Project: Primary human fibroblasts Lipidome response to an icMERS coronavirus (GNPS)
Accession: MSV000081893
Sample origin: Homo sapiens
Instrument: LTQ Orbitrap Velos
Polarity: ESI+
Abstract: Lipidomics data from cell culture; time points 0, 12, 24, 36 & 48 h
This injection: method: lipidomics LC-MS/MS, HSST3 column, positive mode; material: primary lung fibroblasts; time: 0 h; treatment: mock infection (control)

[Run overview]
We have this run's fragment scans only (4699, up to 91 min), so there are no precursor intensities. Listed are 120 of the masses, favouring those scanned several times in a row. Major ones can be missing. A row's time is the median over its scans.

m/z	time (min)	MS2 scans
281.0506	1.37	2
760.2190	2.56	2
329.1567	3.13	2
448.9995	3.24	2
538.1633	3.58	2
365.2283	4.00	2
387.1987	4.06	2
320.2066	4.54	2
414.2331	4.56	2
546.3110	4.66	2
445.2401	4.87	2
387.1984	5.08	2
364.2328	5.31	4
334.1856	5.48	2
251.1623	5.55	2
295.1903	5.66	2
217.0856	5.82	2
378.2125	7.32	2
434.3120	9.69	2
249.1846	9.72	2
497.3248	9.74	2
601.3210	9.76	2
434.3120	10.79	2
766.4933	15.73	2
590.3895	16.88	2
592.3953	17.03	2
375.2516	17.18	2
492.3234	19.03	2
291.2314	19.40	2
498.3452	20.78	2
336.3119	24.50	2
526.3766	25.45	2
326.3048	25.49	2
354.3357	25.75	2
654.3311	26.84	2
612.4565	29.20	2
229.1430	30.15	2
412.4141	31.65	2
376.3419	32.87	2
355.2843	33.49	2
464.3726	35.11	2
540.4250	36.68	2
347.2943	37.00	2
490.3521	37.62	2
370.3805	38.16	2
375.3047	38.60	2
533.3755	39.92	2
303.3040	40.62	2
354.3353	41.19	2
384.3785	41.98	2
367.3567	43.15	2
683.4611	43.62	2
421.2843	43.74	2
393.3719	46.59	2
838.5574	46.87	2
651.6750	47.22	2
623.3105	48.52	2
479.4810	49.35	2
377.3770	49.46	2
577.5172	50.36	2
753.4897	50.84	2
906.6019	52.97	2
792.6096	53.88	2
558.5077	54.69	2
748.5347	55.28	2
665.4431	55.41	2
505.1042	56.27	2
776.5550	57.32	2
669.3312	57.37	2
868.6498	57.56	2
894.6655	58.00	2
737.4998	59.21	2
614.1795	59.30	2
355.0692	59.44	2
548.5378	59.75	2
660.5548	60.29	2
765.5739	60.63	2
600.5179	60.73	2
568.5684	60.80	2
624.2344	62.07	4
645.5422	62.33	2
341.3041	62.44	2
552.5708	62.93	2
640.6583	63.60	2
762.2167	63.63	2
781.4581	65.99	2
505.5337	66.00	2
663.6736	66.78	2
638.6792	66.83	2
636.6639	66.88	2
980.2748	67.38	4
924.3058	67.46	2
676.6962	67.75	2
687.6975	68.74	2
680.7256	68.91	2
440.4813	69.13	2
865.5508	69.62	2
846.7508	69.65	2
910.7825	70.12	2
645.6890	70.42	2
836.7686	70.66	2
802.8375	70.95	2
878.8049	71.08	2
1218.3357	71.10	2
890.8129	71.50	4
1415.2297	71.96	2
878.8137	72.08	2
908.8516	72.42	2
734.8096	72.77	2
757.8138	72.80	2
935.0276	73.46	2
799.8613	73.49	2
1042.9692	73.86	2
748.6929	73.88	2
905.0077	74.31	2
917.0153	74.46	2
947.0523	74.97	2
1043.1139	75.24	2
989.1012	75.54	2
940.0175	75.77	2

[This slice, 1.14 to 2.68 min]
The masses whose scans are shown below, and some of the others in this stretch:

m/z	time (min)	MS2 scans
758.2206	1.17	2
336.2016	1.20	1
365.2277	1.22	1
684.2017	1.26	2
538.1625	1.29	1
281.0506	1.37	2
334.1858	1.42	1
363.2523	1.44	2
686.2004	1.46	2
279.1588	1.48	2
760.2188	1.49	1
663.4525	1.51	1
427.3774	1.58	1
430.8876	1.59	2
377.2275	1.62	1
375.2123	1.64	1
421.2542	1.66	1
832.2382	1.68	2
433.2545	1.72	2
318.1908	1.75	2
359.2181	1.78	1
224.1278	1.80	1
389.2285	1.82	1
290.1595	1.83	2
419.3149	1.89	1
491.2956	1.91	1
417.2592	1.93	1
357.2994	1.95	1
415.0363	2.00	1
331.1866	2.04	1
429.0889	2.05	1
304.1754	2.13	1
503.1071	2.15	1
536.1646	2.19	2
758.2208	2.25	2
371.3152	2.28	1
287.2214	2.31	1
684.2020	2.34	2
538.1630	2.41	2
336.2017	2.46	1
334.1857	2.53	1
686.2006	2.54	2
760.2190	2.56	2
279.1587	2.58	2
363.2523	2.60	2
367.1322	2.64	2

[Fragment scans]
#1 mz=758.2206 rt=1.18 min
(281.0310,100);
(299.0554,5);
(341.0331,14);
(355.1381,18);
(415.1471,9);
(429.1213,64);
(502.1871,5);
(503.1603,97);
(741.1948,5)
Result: Likely siloxane background ion. A better scan would help confirm this.

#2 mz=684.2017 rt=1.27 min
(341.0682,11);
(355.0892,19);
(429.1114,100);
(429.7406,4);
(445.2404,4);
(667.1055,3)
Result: Likely siloxane background ion. A better scan would help confirm this.

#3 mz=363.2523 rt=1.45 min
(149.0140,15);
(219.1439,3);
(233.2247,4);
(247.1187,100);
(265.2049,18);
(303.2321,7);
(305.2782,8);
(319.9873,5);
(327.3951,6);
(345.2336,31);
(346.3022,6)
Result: Ion formula C22H35O4+; adduct and structure open. A better scan would help confirm this. Much of the strong signal is not assigned to this ion.

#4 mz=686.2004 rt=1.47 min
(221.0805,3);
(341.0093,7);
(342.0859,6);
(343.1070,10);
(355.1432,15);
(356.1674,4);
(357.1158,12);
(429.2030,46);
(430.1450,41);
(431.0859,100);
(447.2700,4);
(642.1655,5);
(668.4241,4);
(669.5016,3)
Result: Likely siloxane background ion. A better scan would help confirm this.

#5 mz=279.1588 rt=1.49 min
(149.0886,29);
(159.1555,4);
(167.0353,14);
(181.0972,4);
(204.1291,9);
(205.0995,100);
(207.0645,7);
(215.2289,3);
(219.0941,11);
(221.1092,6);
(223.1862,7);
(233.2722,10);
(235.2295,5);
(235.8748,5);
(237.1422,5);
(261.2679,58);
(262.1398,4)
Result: Ion formula C16H23O4+; adduct and structure open. A better scan would help confirm this.

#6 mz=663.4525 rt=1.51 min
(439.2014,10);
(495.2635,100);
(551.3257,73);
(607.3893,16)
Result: Likely Tris(2,4-di-tert-butylphenyl)phosphate, CC(C)(C)c1ccc(OP(=O)(Oc2ccc(C(C)(C)C)cc2C(C)(C)C)Oc2ccc(C(C)(C)C)cc2C(C)(C)C)c(C(C)(C)C)c1 or a close isomer (C42H63O4P, [M+H]+). Likely class: Organic phosphoric acids and derivatives.
Ranked candidates for C42H63O4P [M+H]+:
  Tris(2,4-di-tert-butylphenyl)phosphate, CC(C)(C)c1ccc(OP(=O)(Oc2ccc(C(C)(C)C)cc2C(C)(C)C)Oc2ccc(C(C)(C)C)cc2C(C)(C)C)c(C(C)(C)C)c1 40%
  tris(3,5-ditert-butylphenyl) phosphate, CC(C)(C)c1cc(OP(=O)(Oc2cc(C(C)(C)C)cc(C(C)(C)C)c2)Oc2cc(C(C)(C)C)cc(C(C)(C)C)c2)cc(C(C)(C)C)c1 4%
  other 56%
Peaks:
  m/z 607.3893 C38H56O4P+
  m/z 551.3257 C34H48O4P+
  m/z 495.2635 C30H40O4P+
  m/z 439.2014 C26H32O4P+

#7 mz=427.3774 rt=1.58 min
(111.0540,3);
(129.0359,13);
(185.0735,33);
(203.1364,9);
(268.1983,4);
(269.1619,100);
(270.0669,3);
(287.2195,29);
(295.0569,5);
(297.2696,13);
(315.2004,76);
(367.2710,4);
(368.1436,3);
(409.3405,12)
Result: Best ion formula, uncertain: C26H51O4+. A better scan would help confirm this. Much of the strong signal is not assigned to this ion.

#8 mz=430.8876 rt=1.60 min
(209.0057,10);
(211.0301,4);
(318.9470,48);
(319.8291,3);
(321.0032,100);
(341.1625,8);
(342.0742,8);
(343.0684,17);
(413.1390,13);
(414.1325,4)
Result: Likely inorganic or metal-containing ion. A better scan would help confirm this.

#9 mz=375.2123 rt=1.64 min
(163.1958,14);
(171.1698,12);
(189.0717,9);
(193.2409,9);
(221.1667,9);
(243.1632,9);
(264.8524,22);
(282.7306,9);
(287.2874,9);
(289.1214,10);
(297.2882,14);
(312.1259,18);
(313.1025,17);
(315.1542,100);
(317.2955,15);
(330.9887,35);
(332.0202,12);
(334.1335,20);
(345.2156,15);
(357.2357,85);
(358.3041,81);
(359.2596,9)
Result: Best ion formula, uncertain: C20H32NaO5+. A better scan would help confirm this. Much of the strong signal is not assigned to this ion.

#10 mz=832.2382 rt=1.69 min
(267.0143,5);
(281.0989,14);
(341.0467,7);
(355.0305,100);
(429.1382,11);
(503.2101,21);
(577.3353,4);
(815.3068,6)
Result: Likely siloxane background ion. A better scan would help confirm this.

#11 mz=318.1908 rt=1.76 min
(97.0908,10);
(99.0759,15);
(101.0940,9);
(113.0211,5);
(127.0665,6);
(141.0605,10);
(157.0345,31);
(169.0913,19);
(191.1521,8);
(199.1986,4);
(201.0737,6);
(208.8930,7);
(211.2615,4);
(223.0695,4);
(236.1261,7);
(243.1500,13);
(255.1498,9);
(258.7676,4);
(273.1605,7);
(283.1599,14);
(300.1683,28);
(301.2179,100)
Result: Best ion formula, uncertain: C15H28NO6+. A better scan would help confirm this. Much of the strong signal is not assigned to this ion.

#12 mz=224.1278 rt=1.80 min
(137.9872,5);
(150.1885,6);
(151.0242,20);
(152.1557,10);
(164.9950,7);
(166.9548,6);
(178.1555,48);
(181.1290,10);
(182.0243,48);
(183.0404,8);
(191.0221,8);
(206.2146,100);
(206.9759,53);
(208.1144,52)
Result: Best ion formula, uncertain: C12H18NO3+. A better scan would help confirm this. Much of the strong signal is not assigned to this ion.

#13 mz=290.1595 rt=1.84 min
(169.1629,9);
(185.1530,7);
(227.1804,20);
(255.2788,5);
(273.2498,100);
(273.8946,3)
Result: Ion formula C13H24NO6+; adduct and structure open. A better scan would help confirm this. Much of the strong signal is not assigned to this ion.

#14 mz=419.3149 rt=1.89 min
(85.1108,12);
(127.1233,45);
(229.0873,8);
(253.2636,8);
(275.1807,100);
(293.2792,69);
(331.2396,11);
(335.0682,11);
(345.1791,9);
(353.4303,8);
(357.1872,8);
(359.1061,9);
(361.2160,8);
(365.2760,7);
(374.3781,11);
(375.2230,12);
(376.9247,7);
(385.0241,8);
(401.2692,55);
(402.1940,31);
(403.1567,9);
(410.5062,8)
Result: Best ion formula, uncertain: C26H43O4+. A better scan would help confirm this. Much of the strong signal is not assigned to this ion.

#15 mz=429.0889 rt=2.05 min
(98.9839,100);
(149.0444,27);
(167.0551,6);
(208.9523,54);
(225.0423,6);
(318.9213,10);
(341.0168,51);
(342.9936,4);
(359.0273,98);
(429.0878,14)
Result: Likely siloxane background ion.

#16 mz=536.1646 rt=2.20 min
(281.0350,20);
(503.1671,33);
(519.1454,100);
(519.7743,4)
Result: Likely siloxane background ion. A better scan would help confirm this.

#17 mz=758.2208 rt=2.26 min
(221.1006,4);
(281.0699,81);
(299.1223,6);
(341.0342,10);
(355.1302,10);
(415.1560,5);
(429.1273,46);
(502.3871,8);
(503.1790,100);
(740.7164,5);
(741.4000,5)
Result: Likely siloxane background ion. A better scan would help confirm this.

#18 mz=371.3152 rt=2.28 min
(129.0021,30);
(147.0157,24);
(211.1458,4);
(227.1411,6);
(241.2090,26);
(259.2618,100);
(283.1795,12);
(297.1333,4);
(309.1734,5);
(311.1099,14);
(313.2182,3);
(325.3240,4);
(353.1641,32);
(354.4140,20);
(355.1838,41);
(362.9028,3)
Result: Best ion formula, uncertain: C22H43O4+. Much of the strong signal is not assigned to this ion.

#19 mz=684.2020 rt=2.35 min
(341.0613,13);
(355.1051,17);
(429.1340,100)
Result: Likely siloxane background ion. A better scan would help confirm this.

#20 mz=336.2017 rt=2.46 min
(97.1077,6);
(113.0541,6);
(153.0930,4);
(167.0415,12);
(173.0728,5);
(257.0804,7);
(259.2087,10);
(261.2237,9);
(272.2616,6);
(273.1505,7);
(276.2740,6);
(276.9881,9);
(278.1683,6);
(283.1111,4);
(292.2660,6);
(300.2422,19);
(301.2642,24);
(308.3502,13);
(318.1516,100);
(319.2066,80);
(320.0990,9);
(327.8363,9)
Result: Best ion formula, uncertain: C15H30NO7+. This ion alone may not settle the call. Much of the strong signal is not assigned to this ion.

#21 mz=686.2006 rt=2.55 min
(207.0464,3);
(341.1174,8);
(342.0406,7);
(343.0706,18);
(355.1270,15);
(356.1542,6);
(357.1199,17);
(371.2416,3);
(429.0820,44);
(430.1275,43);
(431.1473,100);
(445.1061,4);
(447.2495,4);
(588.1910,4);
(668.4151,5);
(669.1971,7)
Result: Likely siloxane background ion. A better scan would help confirm this.

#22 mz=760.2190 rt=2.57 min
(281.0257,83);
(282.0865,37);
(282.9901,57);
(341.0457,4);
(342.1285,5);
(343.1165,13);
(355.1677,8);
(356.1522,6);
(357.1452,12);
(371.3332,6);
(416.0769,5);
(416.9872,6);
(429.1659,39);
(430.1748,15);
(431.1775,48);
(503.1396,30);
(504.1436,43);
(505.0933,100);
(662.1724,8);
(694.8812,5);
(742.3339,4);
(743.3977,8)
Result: Likely siloxane background ion. A better scan would help confirm this.

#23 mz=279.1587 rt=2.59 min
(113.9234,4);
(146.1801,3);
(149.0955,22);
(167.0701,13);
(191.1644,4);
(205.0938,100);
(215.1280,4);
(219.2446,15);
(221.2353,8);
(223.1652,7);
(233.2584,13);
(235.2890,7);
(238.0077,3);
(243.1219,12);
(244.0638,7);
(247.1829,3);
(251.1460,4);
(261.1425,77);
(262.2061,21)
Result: Best ion formula, uncertain: C16H23O4+. Much of the strong signal is not assigned to this ion.

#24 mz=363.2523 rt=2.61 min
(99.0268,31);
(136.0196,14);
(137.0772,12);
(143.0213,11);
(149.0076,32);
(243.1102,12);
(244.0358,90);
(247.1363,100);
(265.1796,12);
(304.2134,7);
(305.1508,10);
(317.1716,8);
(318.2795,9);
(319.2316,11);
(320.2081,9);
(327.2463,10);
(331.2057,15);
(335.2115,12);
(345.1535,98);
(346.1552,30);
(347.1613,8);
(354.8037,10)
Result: Best ion formula, uncertain: C22H35O4+. Much of the strong signal is not assigned to this ion.

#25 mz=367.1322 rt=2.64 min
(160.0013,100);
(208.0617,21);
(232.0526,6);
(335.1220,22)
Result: [M+H]+ of C17H22N2O5S; best candidate, uncertain: COC(=O)C(NC(=O)Cc1ccccc1)C1NC(C(=O)O)C(C)(C)S1. A better scan would help confirm this.
Ranked candidates for C17H22N2O5S [M+H]+:
  COC(=O)C(NC(=O)Cc1ccccc1)C1NC(C(=O)O)C(C)(C)S1 67%
  other 33%

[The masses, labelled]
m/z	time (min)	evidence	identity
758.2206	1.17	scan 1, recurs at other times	probably a siloxane background ion (perhaps background, or a peak's tail)
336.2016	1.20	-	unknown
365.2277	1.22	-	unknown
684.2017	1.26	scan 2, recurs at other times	probably a siloxane background ion (perhaps background, or a peak's tail)
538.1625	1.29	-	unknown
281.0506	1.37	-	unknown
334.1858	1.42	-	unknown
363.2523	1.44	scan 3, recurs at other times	probably C22H35O4+ (the spectrum may be mixed) (perhaps background, or a peak's tail)
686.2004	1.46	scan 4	probably a siloxane background ion
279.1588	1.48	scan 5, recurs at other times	probably C16H23O4+ (perhaps background, or a peak's tail)
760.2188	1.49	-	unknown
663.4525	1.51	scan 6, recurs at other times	likely Tris(2,4-di-tert-butylphenyl)phosphate or an isomer, C42H63O4P [M+H]+, usually a lab contaminant (perhaps background, or a peak's tail)
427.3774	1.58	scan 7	tentatively C26H51O4+ (the spectrum may be mixed)
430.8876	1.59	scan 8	probably an inorganic or metal-containing ion
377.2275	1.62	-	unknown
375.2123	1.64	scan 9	tentatively C20H32NaO5+ (the spectrum may be mixed)
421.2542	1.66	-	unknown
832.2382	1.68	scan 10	probably a siloxane background ion
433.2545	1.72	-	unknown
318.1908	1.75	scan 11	tentatively C15H28NO6+ (the spectrum may be mixed)
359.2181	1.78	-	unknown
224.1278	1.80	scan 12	tentatively C12H18NO3+ (the spectrum may be mixed)
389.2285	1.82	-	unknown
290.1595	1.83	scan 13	probably C13H24NO6+ (the spectrum may be mixed)
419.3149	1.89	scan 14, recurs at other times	tentatively C26H43O4+ (the spectrum may be mixed) (perhaps background, or a peak's tail)
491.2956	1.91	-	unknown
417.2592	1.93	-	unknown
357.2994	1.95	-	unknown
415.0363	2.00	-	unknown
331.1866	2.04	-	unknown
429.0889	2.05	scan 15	probably a siloxane background ion
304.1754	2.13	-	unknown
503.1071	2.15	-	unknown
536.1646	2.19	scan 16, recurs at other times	probably a siloxane background ion (perhaps background, or a peak's tail)
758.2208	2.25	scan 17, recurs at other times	probably a siloxane background ion (perhaps background, or a peak's tail)
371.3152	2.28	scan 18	tentatively C22H43O4+ (the spectrum may be mixed)
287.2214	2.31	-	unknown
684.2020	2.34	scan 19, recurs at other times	probably a siloxane background ion (perhaps background, or a peak's tail)
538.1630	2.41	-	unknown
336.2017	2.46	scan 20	tentatively C15H30NO7+ (the spectrum may be mixed)
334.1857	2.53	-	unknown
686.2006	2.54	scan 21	probably a siloxane background ion
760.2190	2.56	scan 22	probably a siloxane background ion
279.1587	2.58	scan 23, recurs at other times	tentatively C16H23O4+ (the spectrum may be mixed) (perhaps background, or a peak's tail)
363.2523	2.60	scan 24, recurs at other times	tentatively C22H35O4+ (the spectrum may be mixed) (perhaps background, or a peak's tail)
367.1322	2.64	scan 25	tentatively COC(=O)C(NC(=O)Cc1ccccc1)C1NC(C(=O)O)C(C)(C)S1, C17H22N2O5S [M+H]+